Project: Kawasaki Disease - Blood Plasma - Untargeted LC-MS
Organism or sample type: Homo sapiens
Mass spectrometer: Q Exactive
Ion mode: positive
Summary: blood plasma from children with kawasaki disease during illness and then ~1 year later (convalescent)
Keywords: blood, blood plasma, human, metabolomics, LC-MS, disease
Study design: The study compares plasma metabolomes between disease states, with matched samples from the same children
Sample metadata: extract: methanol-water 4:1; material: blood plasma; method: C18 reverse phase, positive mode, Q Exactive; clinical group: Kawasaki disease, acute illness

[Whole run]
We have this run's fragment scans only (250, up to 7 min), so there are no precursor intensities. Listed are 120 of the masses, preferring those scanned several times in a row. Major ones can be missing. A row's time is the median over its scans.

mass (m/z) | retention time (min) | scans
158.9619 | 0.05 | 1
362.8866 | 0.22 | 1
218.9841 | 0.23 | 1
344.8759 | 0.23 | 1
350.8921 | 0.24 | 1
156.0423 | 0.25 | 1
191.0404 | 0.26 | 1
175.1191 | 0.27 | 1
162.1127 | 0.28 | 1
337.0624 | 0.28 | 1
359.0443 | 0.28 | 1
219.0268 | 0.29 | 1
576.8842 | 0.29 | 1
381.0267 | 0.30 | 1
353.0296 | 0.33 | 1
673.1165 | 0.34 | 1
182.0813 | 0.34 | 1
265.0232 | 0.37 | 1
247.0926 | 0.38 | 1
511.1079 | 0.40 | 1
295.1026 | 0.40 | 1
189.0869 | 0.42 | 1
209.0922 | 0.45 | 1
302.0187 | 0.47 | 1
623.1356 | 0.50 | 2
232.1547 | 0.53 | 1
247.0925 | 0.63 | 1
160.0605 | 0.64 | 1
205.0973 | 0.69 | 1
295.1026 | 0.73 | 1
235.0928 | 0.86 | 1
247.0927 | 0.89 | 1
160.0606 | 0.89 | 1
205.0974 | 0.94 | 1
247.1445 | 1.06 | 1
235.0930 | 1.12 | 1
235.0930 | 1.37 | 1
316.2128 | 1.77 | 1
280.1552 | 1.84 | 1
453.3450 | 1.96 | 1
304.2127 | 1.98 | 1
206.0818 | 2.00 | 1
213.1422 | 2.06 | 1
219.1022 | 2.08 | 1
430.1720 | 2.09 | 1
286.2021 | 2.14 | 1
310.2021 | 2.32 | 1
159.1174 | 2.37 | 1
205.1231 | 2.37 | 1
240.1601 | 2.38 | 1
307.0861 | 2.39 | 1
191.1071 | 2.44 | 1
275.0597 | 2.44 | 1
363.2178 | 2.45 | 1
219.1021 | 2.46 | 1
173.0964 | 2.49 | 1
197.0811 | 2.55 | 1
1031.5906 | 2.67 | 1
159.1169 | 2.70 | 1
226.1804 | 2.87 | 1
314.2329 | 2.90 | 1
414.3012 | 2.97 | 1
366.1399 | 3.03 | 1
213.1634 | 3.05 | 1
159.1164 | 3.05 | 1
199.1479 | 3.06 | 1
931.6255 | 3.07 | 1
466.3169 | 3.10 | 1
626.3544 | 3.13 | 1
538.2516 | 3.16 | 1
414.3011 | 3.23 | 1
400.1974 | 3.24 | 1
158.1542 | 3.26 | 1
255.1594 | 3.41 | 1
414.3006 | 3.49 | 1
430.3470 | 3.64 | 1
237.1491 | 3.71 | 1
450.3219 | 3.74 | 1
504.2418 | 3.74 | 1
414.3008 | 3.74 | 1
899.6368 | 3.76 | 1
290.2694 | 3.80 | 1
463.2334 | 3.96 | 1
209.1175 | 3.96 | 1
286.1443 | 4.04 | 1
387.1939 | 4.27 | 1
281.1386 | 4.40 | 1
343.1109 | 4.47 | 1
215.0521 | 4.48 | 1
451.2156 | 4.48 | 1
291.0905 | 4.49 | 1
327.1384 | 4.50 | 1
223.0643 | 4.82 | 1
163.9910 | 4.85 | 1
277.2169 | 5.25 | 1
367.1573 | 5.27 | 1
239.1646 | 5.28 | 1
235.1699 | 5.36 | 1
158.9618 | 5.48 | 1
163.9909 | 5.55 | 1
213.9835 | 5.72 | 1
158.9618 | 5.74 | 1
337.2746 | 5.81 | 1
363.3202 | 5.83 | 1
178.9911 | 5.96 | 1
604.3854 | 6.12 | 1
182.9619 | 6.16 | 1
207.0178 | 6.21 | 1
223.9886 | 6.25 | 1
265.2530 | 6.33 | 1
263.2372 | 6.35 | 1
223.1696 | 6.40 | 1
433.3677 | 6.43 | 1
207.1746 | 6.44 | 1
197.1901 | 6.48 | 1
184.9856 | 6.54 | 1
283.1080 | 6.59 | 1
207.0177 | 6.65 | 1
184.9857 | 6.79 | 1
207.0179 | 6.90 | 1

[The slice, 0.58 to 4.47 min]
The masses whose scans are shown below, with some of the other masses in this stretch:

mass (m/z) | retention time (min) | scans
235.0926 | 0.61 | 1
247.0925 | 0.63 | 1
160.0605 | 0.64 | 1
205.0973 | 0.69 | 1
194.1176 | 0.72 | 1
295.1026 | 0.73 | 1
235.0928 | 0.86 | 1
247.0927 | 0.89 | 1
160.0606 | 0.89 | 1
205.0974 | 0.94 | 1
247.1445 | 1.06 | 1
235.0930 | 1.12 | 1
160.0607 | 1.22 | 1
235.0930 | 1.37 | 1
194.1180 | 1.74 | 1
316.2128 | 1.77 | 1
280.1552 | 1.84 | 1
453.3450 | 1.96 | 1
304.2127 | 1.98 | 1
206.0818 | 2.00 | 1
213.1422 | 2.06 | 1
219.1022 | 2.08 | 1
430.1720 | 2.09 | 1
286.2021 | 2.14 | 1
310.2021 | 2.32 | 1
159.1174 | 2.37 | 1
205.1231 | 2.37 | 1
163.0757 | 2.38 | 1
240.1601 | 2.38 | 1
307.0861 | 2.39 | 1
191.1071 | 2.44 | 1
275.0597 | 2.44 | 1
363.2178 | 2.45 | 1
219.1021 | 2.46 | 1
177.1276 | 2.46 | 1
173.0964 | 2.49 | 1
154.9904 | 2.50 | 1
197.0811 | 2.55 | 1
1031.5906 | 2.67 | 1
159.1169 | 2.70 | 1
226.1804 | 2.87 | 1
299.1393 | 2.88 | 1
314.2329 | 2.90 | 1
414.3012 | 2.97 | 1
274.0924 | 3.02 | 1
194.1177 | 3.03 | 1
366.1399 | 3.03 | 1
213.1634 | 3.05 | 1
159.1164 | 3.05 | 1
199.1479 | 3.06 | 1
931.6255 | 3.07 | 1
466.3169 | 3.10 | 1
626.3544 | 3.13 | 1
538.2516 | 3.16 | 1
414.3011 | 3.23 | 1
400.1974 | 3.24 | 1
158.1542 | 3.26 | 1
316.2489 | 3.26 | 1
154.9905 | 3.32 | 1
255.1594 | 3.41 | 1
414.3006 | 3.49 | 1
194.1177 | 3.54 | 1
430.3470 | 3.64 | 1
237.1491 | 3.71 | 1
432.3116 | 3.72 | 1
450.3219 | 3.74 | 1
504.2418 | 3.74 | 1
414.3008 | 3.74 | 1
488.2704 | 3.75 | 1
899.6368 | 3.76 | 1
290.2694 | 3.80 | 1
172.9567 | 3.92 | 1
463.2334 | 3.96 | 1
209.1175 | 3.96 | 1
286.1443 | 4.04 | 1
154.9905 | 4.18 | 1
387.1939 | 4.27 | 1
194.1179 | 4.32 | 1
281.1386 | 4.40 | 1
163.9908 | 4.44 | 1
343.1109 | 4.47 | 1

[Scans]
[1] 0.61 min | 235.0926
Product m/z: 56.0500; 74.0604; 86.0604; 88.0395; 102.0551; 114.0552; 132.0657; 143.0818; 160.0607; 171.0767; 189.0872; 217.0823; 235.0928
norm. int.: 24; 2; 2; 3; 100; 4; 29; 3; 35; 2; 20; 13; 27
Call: [M+H]+ of C8H14N2O6, probably Ethylenediaminetriacetic acid, O=C(O)CNCCN(CC(=O)O)CC(=O)O. Likely class: Carboxylic acids and derivatives.
Peak formulas, by exact mass: 56.0500 C3H6N+; 102.0551 C4H8NO2+ (*CCNCC(=O)O); 132.0657 C5H10NO3+; 160.0607 C6H10NO4+ (*CCN(CC(=O)O)CC(=O)O); 189.0872 C7H13N2O4+ (loss of CH2O2); 217.0823 C8H13N2O5+ (loss of H2O); 235.0928 C8H15N2O6+ (precursor)
Candidates for C8H14N2O6 [M+H]+, with the chance of each: Ethylenediaminetriacetic acid, O=C(O)CNCCN(CC(=O)O)CC(=O)O 0.71; other 0.29

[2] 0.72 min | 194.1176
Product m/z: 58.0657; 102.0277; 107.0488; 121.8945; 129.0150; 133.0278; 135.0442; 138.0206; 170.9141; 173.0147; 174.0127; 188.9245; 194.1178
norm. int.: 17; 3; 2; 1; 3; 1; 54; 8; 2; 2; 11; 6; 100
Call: Likely formula C11H16NO2 ([M]+, ion C11H16NO2+).
Peak formulas, by exact mass: 58.0657 C3H8N+; 135.0442 C8H7O2+ (loss of C3H9N); 194.1178 C11H16NO2+ (precursor)
Candidates for C11H16NO2 [M]+, with the chance of each: (4-carboxyphenyl)methyl-trimethylazanium, C[N+](C)(C)Cc1ccc(C(=O)O)cc1 0.48; (3-carboxyphenyl)methyl-trimethylazanium, C[N+](C)(C)Cc1cccc(C(=O)O)c1 0.03; other 0.49

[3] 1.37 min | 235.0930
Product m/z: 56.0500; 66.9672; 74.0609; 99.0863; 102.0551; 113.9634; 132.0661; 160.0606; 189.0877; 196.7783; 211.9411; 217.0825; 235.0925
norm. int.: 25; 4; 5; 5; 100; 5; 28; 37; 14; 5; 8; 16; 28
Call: [M+H]+ of C8H14N2O6, probably Ethylenediaminetriacetic acid, O=C(O)CNCCN(CC(=O)O)CC(=O)O.
Peak formulas, by exact mass: 56.0500 C3H6N+; 74.0609 C3H8NO+; 102.0551 C4H8NO2+ (*CCNCC(=O)O); 132.0661 C5H10NO3+; 160.0606 C6H10NO4+ (*CCN(CC(=O)O)CC(=O)O); 189.0877 C7H13N2O4+ (loss of CH2O2); 217.0825 C8H13N2O5+ (loss of H2O); 235.0925 C8H15N2O6+ (precursor)
Candidates for C8H14N2O6 [M+H]+, with the chance of each: Ethylenediaminetriacetic acid, O=C(O)CNCCN(CC(=O)O)CC(=O)O 0.70; other 0.30

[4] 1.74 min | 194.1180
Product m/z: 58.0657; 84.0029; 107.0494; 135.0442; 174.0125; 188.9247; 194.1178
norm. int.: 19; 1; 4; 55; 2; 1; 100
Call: Tentatively (4-carboxyphenyl)methyl-trimethylazanium, C[N+](C)(C)Cc1ccc(C(=O)O)cc1 (C11H16NO2, [M]+).
Peak formulas, by exact mass: 58.0657 C3H8N+; 107.0494 C7H7O+ (loss of C4H9NO); 135.0442 C8H7O2+ (loss of C3H9N); 194.1178 C11H16NO2+ (precursor)
Candidates for C11H16NO2 [M]+, with the chance of each: (4-carboxyphenyl)methyl-trimethylazanium, C[N+](C)(C)Cc1ccc(C(=O)O)cc1 0.58; (3-carboxyphenyl)methyl-trimethylazanium, C[N+](C)(C)Cc1cccc(C(=O)O)c1 0.06; other 0.36

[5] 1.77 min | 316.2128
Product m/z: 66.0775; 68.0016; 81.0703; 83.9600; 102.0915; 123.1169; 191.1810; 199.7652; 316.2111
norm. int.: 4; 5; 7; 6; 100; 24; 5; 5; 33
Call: Likely formula C16H29NO5 ([M+H]+, ion C16H30NO5+). Likely class: Fatty Acyls.
Peak formulas, by exact mass: 81.0703 C6H9+; 102.0915 C5H12NO+; 123.1169 C9H15+; 316.2111 C16H30NO5+ (precursor)
Candidates for C16H29NO5 [M+H]+, with the chance of each: COC(=O)CCC(=O)OCCN1C(C)(C)CC(O)CC1(C)C 0.11; CC1(C)CC(OC(=O)CCCC(=O)O)CC(C)(C)N1CCO (in silico) 0.03; COC(=O)CCC(=O)OC1CC(C)(C)N(CCO)C(C)(C)C1 (in silico) 0.03; other 0.83

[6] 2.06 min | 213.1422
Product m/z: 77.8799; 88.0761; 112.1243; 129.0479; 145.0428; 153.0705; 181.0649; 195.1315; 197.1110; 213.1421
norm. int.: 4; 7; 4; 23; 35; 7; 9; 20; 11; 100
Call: Losses from the precursor: H2O to 195.1315. No formula scored well. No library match.

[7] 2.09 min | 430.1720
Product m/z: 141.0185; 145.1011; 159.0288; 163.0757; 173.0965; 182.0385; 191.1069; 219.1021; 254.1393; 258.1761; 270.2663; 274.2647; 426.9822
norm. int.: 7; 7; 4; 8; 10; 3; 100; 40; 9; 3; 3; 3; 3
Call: Tentatively CC(Cc1ccc(C(C)C(=O)OC2OC(C(=O)O)C(O)C(O)C2O)cc1)C(=O)O or a related isomer (C19H24O10, [M+NH4]+).
Peak formulas, by exact mass: 141.0185 C6H5O4+; 145.1011 C11H13+; 159.0288 C6H7O5+; 163.0757 C10H11O2+; 173.0965 C12H13O+; 191.1069 C12H15O2+; 219.1021 C13H15O3+; 254.1393 C13H20NO4+
Candidates for C19H24O10 [M+NH4]+, with the chance of each: CC(Cc1ccc(C(C)C(=O)OC2OC(C(=O)O)C(O)C(O)C2O)cc1)C(=O)O 0.35; CC(Cc1ccc(C(C)C(=O)O)cc1)C(=O)OC1OC(C(=O)O)C(O)C(O)C1O (in silico) 0.04; other 0.61

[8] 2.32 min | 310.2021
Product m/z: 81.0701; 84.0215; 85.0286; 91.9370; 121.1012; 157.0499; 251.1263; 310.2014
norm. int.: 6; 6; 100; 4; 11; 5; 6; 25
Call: Composition C17H28NO4+; not identified further. Likely class: Fatty Acyls.
Peak formulas, by exact mass: 81.0701 C6H9+; 85.0286 C4H5O2+; 121.1012 C9H13+; 157.0499 C7H9O4+; 310.2014 C17H28NO4+ (precursor)

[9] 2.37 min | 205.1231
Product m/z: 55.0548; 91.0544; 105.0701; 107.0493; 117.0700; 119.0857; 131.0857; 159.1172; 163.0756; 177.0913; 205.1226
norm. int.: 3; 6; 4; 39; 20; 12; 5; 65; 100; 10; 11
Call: C13H18O3, seen as [M+H-H2O]+; assigned to 2-Hydroxyibuprofen, CC(C(=O)O)c1ccc(CC(C)(C)O)cc1. Likely class: Phenylpropanoic acids.
Peak formulas, by exact mass: 91.0544 C7H7+ benzyl/tropylium; 107.0493 C7H7O+ (loss of C6H10O); 117.0700 C9H9+ (loss of C4H8O2); 119.0857 C9H11+ (loss of C4H6O2); 131.0857 C10H11+ (loss of C3H6O2); 159.1172 C12H15+ (loss of CH2O2); 163.0756 C10H11O2+ (loss of C3H6); 177.0913 C11H13O2+ (loss of C2H4); 205.1226 C13H17O2+ (precursor)
Candidates for C13H18O3 [M+H-H2O]+, with the chance of each: 2-Hydroxyibuprofen, CC(C(=O)O)c1ccc(CC(C)(C)O)cc1 0.93; 1-Hydroxyibuprofen, CC(C(=O)O)c1ccc(C(O)C(C)C)cc1 0.03; other 0.04

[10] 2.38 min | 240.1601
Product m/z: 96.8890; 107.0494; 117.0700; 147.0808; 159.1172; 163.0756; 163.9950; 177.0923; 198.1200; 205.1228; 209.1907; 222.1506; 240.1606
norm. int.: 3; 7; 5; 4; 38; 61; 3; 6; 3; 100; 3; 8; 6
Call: Elutes with scan 9, and the two masses fit one molecule, C13H18O3, as [M+H-H2O]+ there and [M+NH4]+ here. [M+NH4]+ of C13H18O3, probably 2-Hydroxyibuprofen, CC(C(=O)O)c1ccc(CC(C)(C)O)cc1. Likely class: Phenylpropanoic acids.
Peak formulas, by exact mass: 107.0494 C7H7O+; 117.0700 C9H9+; 147.0808 C10H11O+; 159.1172 C12H15+; 163.0756 C10H11O2+ (*Cc1ccc(C(C)C(=O)O)cc1); 177.0923 C11H13O2+; 205.1228 C13H17O2+ (loss of H2O + NH3); 240.1606 C13H22NO3+ (precursor)
Candidates for C13H18O3 [M+NH4]+, with the chance of each: 2-Hydroxyibuprofen, CC(C(=O)O)c1ccc(CC(C)(C)O)cc1 0.81; other 0.19

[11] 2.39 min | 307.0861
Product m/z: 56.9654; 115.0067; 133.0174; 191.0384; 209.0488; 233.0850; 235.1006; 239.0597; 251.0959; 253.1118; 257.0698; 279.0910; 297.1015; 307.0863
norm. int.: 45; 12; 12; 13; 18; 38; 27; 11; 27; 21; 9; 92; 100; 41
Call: Probably not a sample metabolite as such: calcium adduct ion, CaC14H19O5+.

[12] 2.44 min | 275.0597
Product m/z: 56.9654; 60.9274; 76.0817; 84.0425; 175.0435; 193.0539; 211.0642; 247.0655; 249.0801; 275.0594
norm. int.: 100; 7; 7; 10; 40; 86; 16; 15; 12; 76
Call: Probably not a sample metabolite as such: calcium adduct ion, CaC13H15O4+.

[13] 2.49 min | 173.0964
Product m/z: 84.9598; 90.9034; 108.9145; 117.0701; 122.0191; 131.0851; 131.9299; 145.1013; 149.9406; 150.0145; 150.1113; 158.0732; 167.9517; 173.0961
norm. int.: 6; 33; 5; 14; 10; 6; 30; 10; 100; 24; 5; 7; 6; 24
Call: Composition C12H13O+; not identified further. Possibly formed in the source. Some main peaks are unassigned, so the spectrum may be mixed.

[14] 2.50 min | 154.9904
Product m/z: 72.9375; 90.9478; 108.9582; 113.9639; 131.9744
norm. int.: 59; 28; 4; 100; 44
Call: Likely inorganic or metal-containing ion.

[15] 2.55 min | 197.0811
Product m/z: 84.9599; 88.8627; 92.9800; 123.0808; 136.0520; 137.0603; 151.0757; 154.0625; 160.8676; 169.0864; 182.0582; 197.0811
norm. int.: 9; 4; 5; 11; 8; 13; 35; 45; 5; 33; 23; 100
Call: Likely formula C10H12O4 ([M+H]+, ion C10H13O4+).
Peak formulas, by exact mass: 123.0808 C8H11O+ (loss of C2H2O3); 136.0520 C8H8O2+•; 137.0603 C8H9O2+ (loss of C2H4O2); 151.0757 C9H11O2+ (loss of CH2O2); 154.0625 C8H10O3+•; 169.0864 C9H13O3+ (loss of CO); 182.0582 C9H10O4+•; 197.0811 C10H13O4+ (precursor)
Candidates for C10H12O4 [M+H]+, with the chance of each: 2,6-dimethoxy-3,5-dimethylcyclohexa-2,5-diene-1,4-dione, COC1=C(C)C(=O)C(C)=C(OC)C1=O 0.07; Aurantiogliocladin, COC1=C(OC)C(=O)C(C)=C(C)C1=O 0.05; 4,5-dimethoxy-3,6-dimethylcyclohexa-3,5-diene-1,2-dione, COC1=C(C)C(=O)C(=O)C(C)=C1OC 0.04; other 0.84

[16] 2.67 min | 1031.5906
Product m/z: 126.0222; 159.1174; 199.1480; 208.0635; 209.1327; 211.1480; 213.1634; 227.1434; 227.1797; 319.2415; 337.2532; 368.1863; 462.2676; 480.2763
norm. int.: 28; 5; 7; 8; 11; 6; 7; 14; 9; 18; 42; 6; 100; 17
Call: Composition C52H91N2O14S2+; not identified further.
Peak formulas, by exact mass: 126.0222 C2H8NO3S+; 159.1174 C12H15+; 199.1480 C15H19+; 211.1480 C16H19+; 213.1634 C16H21+; 227.1434 C16H19O+; 227.1797 C17H23+; 368.1863 C22H26NO4+; 462.2676 C26H40NO4S+

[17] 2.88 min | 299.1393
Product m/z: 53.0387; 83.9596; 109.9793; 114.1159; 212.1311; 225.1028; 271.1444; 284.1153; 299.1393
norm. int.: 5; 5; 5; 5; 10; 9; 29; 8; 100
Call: Ion formula probably C17H19N2O3+.
Peak formulas, by exact mass: 53.0387 C4H5+; 212.1311 C14H16N2+•; 225.1028 C14H13N2O+ (loss of C3H6O2); 271.1444 C16H19N2O2+ (loss of CO); 284.1153 C16H16N2O3+•; 299.1393 C17H19N2O3+ (precursor)
Candidates for C17H18N2O3 [M+H]+, with the chance of each: COc1cc(-c2cc(C)n(C)n2)cc2oc(=O)c(C)c(C)c12 0.10; CCc1cc(=O)n(C)c2c3c4c(cc12)C(C)=CC(O)N4CO3 0.05; CCCc1cc(=O)n(C)c2c(O)c3[nH]c(=O)cc(C)c3cc12 0.04; other 0.81

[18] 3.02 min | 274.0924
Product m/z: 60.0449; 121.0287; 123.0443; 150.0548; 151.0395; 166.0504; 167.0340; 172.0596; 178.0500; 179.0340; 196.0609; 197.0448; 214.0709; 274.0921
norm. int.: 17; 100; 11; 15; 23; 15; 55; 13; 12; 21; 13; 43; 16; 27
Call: Likely formula C11H19NO9 ([M+H-2H2O]+, ion C11H16NO7+). Likely class: Organooxygen compounds.
Peak formulas, by exact mass: 60.0449 C2H6NO+; 121.0287 C7H5O2+; 123.0443 C7H7O2+; 150.0548 C8H8NO2+; 151.0395 C8H7O3+; 166.0504 C8H8NO3+; 167.0340 C8H7O4+; 178.0500 C9H8NO3+; 179.0340 C9H7O4+; 196.0609 C9H10NO4+ (loss of C2H6O3); 197.0448 C9H9O5+ (loss of C2H7NO2); 214.0709 C9H12NO5+ (loss of C2H4O2); 274.0921 C11H16NO7+ (precursor)

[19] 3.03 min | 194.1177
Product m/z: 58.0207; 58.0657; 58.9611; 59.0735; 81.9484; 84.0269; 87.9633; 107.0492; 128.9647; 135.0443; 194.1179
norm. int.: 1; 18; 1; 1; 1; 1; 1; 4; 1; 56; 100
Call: Tentatively (4-carboxyphenyl)methyl-trimethylazanium, C[N+](C)(C)Cc1ccc(C(=O)O)cc1 (C11H16NO2, [M]+).
Peak formulas, by exact mass: 58.0657 C3H8N+; 107.0492 C7H7O+ (loss of C4H9NO); 135.0443 C8H7O2+ (loss of C3H9N); 194.1179 C11H16NO2+ (precursor)
Candidates for C11H16NO2 [M]+, with the chance of each: (4-carboxyphenyl)methyl-trimethylazanium, C[N+](C)(C)Cc1ccc(C(=O)O)cc1 0.57; (3-carboxyphenyl)methyl-trimethylazanium, C[N+](C)(C)Cc1cccc(C(=O)O)c1 0.06; other 0.37

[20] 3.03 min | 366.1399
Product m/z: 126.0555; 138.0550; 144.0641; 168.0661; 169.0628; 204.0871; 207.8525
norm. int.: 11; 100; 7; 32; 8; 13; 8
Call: Gal.beta.1-4GlcNAc, C14H25NO11, [M+H-H2O]+, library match (level 2). SMILES CC(=O)NC1C(O)OC(CO)C(OC2OC(CO)C(O)C(O)C2O)C1O A positional isomer or stereoisomer could give the same spectrum. Compound class: Organic oxygen compounds > Organooxygen compounds.
Peak formulas, by exact mass: 126.0555 C6H8NO2+; 138.0550 C7H8NO2+; 168.0661 C8H10NO3+; 204.0871 C8H14NO5+

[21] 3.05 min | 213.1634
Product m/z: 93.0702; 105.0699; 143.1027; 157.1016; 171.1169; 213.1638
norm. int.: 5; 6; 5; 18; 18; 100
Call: Composition C16H21+; not identified further.
Peak formulas, by exact mass: 93.0702 C7H9+; 105.0699 C8H9+; 157.1016 C12H13+ (loss of C4H8); 171.1169 C13H15+ (loss of C3H6); 213.1638 C16H21+ (precursor)

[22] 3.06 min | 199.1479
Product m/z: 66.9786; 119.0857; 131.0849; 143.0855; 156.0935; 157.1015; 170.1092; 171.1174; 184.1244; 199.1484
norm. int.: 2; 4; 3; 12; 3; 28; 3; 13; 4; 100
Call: Composition C15H19+; not identified further.
Peak formulas, by exact mass: 119.0857 C9H11+ (loss of C6H8); 131.0849 C10H11+ (loss of C5H8); 143.0855 C11H11+ (loss of C4H8); 157.1015 C12H13+ (loss of C3H6); 170.1092 C13H14+•; 171.1174 C13H15+ (loss of C2H4); 184.1244 C14H16+•; 199.1484 C15H19+ (precursor)

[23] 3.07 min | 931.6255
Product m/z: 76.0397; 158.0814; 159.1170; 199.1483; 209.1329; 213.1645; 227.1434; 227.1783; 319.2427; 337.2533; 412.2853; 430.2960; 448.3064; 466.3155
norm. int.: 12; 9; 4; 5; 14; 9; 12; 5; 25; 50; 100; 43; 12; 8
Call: Composition C52H87N2O12+; not identified further. Likely class: Steroids and steroid derivatives.
Peak formulas, by exact mass: 76.0397 C2H6NO2+; 158.0814 C7H12NO3+; 159.1170 C12H15+; 199.1483 C15H19+; 209.1329 C16H17+; 213.1645 C16H21+; 227.1434 C16H19O+; 319.2427 C24H31+; 337.2533 C24H33O+; 412.2853 C26H38NO3+; 430.2960 C26H40NO4+; 448.3064 C26H42NO5+; 466.3155 C26H44NO6+

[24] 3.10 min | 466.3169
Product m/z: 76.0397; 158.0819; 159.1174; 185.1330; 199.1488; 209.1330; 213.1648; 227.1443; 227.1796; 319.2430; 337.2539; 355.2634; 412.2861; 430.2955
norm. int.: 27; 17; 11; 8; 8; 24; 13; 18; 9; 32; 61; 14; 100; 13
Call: C26H43NO6, seen as [M+H]+. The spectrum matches glycocholic acid, CC(CCC(=O)NCC(=O)O)C1CCC2C3C(O)CC4CC(O)CCC4(C)C3CC(O)C12C (MSI level 2). Compound class: Lipids and lipid-like molecules / Steroids and steroid derivatives.
Peak formulas, by exact mass: 76.0397 C2H6NO2+; 158.0819 C7H12NO3+ (*C(C)CCC(=O)NCC(=O)O); 159.1174 C12H15+; 185.1330 C14H17+; 199.1488 C15H19+; 209.1330 C16H17+; 213.1648 C16H21+; 227.1443 C16H19O+; 227.1796 C17H23+; 319.2430 C24H31+; 337.2539 C24H33O+; 355.2634 C24H35O2+; 412.2861 C26H38NO3+ (loss of 3 H2O); 430.2955 C26H40NO4+ (loss of 2 H2O)

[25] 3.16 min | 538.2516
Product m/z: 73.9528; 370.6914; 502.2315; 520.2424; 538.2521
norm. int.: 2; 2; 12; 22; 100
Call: Ion formula probably C30H34F2N3O4+.
Peak formulas, by exact mass: 502.2315 C30H30F2N3O2+ (loss of 2 H2O); 520.2424 C30H32F2N3O3+ (loss of H2O); 538.2521 C30H34F2N3O4+ (precursor)
Candidates for C30H33F2N3O4 [M+H]+, with the chance of each: CC(C)(O)c1ccc(CN2CCC(c3ccc4ncc(C5CCC(=O)NC5=O)cc4c3F)C(C)(O)C2)cc1F 0.22; Cc1cccc(C(F)F)c1Oc1ccc(C(C)(C)O)cc1-c1cn(C)c(=O)c2[nH]c(C(=O)NC(C)(C)C)cc12 0.04; other 0.74

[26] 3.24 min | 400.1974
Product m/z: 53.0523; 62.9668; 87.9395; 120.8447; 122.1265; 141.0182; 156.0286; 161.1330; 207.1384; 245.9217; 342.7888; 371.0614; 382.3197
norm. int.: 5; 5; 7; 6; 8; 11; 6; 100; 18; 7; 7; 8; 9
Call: Small ions: 161.1330 C12H17+. Formula candidates: C19H30NO8+, score 0.15. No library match.

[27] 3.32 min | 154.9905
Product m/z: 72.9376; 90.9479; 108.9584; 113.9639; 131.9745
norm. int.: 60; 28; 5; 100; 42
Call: Likely inorganic or metal-containing ion.

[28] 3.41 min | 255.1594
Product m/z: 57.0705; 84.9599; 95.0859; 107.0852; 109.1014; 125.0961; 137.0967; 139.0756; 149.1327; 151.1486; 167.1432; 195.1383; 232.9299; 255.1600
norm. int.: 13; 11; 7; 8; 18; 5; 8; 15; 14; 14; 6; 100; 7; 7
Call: Likely formula C14H22O4 ([M+H]+, ion C14H23O4+).
Peak formulas, by exact mass: 57.0705 C4H9+; 95.0859 C7H11+; 107.0852 C8H11+; 109.1014 C8H13+; 125.0961 C8H13O+; 137.0967 C9H13O+; 139.0756 C8H11O2+; 149.1327 C11H17+; 151.1486 C11H19+; 167.1432 C11H19O+ (loss of C3H4O3); 195.1383 C12H19O2+ (loss of C2H4O2); 255.1600 C14H23O4+ (precursor)

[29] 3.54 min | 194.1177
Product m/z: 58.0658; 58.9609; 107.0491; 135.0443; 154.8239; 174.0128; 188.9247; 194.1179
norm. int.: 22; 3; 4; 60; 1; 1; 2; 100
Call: Tentatively (4-carboxyphenyl)methyl-trimethylazanium, C[N+](C)(C)Cc1ccc(C(=O)O)cc1 (C11H16NO2, [M]+).
Peak formulas, by exact mass: 58.0658 C3H8N+; 107.0491 C7H7O+ (loss of C4H9NO); 135.0443 C8H7O2+ (loss of C3H9N); 194.1179 C11H16NO2+ (precursor)
Candidates for C11H16NO2 [M]+, with the chance of each: (4-carboxyphenyl)methyl-trimethylazanium, C[N+](C)(C)Cc1ccc(C(=O)O)cc1 0.58; (3-carboxyphenyl)methyl-trimethylazanium, C[N+](C)(C)Cc1cccc(C(=O)O)c1 0.06; other 0.36

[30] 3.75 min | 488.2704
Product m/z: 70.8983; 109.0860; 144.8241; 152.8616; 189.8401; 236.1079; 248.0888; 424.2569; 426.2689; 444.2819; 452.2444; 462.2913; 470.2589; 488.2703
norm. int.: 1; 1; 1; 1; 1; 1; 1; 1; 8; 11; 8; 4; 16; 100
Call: Losses from the precursor: H2O to 470.2589, CO2 to 444.2819. No formula scored well. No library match.

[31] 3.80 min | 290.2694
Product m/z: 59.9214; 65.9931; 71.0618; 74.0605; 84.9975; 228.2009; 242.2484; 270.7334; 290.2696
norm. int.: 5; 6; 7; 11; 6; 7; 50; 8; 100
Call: Likely formula C16H35NO3 ([M+H]+, ion C16H36NO3+).
Peak formulas, by exact mass: 74.0605 C3H8NO+; 242.2484 C15H32NO+ (loss of CH4O2); 290.2696 C16H36NO3+ (precursor)
Candidates for C16H32O3 [M+NH4]+, with the chance of each: 16-hydroxypalmitic acid, O=C(O)CCCCCCCCCCCCCCCO 0.13; other 0.87

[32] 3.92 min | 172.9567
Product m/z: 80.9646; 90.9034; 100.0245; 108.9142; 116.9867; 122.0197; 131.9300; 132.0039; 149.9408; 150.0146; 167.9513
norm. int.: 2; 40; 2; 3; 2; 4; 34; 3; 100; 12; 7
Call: Likely inorganic or metal-containing ion.

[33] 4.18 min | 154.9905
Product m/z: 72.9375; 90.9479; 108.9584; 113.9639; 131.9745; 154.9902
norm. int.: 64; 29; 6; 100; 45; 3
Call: Likely inorganic or metal-containing ion.

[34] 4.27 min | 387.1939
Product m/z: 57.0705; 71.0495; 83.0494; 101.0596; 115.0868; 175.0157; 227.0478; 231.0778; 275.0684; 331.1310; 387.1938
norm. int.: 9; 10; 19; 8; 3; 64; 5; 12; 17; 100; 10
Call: Ion formula probably C21H27N2O5+.

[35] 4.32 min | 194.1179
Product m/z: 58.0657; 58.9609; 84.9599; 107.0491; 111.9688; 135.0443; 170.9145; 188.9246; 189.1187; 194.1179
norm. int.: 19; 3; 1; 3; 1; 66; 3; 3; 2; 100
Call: Tentatively (4-carboxyphenyl)methyl-trimethylazanium, C[N+](C)(C)Cc1ccc(C(=O)O)cc1 (C11H16NO2, [M]+).
Peak formulas, by exact mass: 58.0657 C3H8N+; 107.0491 C7H7O+ (loss of C4H9NO); 135.0443 C8H7O2+ (loss of C3H9N); 194.1179 C11H16NO2+ (precursor)
Candidates for C11H16NO2 [M]+, with the chance of each: (4-carboxyphenyl)methyl-trimethylazanium, C[N+](C)(C)Cc1ccc(C(=O)O)cc1 0.58; (3-carboxyphenyl)methyl-trimethylazanium, C[N+](C)(C)Cc1cccc(C(=O)O)c1 0.06; other 0.36

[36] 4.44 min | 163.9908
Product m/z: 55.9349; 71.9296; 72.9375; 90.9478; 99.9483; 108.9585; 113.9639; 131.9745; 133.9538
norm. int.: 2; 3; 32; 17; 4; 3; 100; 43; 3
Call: Likely inorganic or metal-containing ion.

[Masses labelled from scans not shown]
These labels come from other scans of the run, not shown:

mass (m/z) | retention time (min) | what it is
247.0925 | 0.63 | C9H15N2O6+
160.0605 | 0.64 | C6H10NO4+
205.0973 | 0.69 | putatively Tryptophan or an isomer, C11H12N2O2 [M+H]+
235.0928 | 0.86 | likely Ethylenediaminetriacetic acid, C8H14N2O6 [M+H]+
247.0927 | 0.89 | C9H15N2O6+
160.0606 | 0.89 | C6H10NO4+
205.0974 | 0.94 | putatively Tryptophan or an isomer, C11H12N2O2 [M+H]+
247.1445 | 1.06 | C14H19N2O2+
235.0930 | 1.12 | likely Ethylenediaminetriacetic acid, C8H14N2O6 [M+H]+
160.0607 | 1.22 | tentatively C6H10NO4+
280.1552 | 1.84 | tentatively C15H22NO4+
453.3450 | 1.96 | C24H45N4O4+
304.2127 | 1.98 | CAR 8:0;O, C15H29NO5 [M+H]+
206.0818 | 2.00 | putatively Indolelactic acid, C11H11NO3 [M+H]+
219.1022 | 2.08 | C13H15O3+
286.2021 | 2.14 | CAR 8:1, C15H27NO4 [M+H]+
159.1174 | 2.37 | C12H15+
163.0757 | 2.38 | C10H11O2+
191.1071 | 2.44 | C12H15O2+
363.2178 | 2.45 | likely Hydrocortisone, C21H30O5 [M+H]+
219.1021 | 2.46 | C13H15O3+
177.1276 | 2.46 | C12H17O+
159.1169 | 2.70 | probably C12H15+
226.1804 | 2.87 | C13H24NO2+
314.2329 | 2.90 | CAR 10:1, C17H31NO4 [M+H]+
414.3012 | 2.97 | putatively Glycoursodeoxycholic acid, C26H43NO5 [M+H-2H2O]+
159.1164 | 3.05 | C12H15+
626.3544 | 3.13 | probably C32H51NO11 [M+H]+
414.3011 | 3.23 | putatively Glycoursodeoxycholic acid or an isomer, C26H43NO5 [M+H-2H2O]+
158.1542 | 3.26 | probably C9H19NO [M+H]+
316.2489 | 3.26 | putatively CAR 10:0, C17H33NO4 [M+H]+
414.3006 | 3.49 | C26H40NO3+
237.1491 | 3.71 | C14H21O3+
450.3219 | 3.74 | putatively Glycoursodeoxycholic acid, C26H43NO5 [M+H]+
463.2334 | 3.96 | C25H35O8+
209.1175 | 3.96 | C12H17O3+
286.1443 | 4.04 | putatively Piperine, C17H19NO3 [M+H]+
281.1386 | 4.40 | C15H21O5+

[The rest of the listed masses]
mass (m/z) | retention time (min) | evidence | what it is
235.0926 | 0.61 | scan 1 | likely Ethylenediaminetriacetic acid, C8H14N2O6 [M+H]+
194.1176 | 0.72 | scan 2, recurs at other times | probably C11H16NO2 [M]+ (perhaps background, or a peak's tail)
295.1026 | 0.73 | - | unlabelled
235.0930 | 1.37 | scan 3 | likely Ethylenediaminetriacetic acid, C8H14N2O6 [M+H]+
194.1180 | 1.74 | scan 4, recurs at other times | tentatively (4-carboxyphenyl)methyl-trimethylazanium, C11H16NO2 [M]+, usually a lab contaminant (perhaps background, or a peak's tail)
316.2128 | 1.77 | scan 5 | probably C16H29NO5 [M+H]+
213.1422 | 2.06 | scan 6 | unlabelled
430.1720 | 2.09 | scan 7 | tentatively CC(Cc1ccc(C(C)C(=O)OC2OC(C(=O)O)C(O)C(O)C2O)cc1)C(=O)O or an isomer, C19H24O10 [M+NH4]+
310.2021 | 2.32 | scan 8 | C17H28NO4+
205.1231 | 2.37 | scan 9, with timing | probably [M+H-H2O]+ of the molecule that gives 240.1601 (likely 2-Hydroxyibuprofen)
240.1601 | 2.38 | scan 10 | likely 2-Hydroxyibuprofen, C13H18O3 [M+NH4]+
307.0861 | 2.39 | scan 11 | probably a calcium adduct ion
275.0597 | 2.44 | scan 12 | probably a calcium adduct ion
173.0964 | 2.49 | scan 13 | probably C12H13O+ (the spectrum may be mixed)
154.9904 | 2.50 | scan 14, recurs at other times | probably an inorganic or metal-containing ion (perhaps background, or a peak's tail)
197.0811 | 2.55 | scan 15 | probably C10H12O4 [M+H]+
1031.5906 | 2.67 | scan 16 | C52H91N2O14S2+
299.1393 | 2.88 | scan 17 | tentatively C17H19N2O3+
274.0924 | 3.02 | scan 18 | probably C11H19NO9 [M+H-2H2O]+
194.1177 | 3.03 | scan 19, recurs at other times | tentatively (4-carboxyphenyl)methyl-trimethylazanium, C11H16NO2 [M]+, usually a lab contaminant (perhaps background, or a peak's tail)
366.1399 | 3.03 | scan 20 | putatively Gal.beta.1-4GlcNAc or an isomer, C14H25NO11 [M+H-H2O]+
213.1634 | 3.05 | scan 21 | C16H21+
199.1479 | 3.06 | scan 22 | C15H19+
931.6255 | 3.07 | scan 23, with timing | probably [2M+H]+ of the molecule that gives 466.3169 (putatively glycocholic acid)
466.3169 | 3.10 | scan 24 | putatively glycocholic acid, C26H43NO6 [M+H]+
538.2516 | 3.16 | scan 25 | tentatively C30H34F2N3O4+
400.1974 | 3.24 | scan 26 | unlabelled
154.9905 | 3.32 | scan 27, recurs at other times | probably an inorganic or metal-containing ion (perhaps background, or a peak's tail)
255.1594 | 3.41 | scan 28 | probably C14H22O4 [M+H]+
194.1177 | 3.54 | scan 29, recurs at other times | tentatively (4-carboxyphenyl)methyl-trimethylazanium, C11H16NO2 [M]+, usually a lab contaminant (perhaps background, or a peak's tail)
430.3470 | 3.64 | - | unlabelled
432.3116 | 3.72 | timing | probably [M+H-H2O]+ of the molecule that gives 450.3219 (putatively Glycoursodeoxycholic acid)
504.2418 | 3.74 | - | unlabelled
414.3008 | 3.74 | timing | probably [M+H-2H2O]+ of the molecule that gives 450.3219 (putatively Glycoursodeoxycholic acid)
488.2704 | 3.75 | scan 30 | unlabelled
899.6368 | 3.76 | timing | probably [2M+H]+ of the molecule that gives 450.3219 (putatively Glycoursodeoxycholic acid)
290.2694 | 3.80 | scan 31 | probably C16H35NO3 [M+H]+
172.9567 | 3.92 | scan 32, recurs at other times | probably an inorganic or metal-containing ion (perhaps background, or a peak's tail)
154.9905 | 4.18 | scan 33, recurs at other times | probably an inorganic or metal-containing ion (perhaps background, or a peak's tail)
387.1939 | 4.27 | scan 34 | tentatively C21H27N2O5+
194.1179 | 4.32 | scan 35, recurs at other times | tentatively (4-carboxyphenyl)methyl-trimethylazanium, C11H16NO2 [M]+, usually a lab contaminant (perhaps background, or a peak's tail)
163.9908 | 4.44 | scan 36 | probably an inorganic or metal-containing ion
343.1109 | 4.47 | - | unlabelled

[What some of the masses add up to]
- At 2.38 min, 2 masses probably come from one molecule, likely 2-Hydroxyibuprofen (C13H18O3): 240.1601 [M+NH4]+ and 205.1231 [M+H-H2O]+.
- At 3.10 min, 2 masses probably come from one molecule, putatively glycocholic acid (C26H43NO6): 466.3169 [M+H]+ and 931.6255 [2M+H]+.
- At 3.74 min, 4 masses probably come from one molecule, putatively Glycoursodeoxycholic acid (C26H43NO5): 450.3219 [M+H]+, 432.3116 [M+H-H2O]+, 414.3008 [M+H-2H2O]+ and 899.6368 [2M+H]+.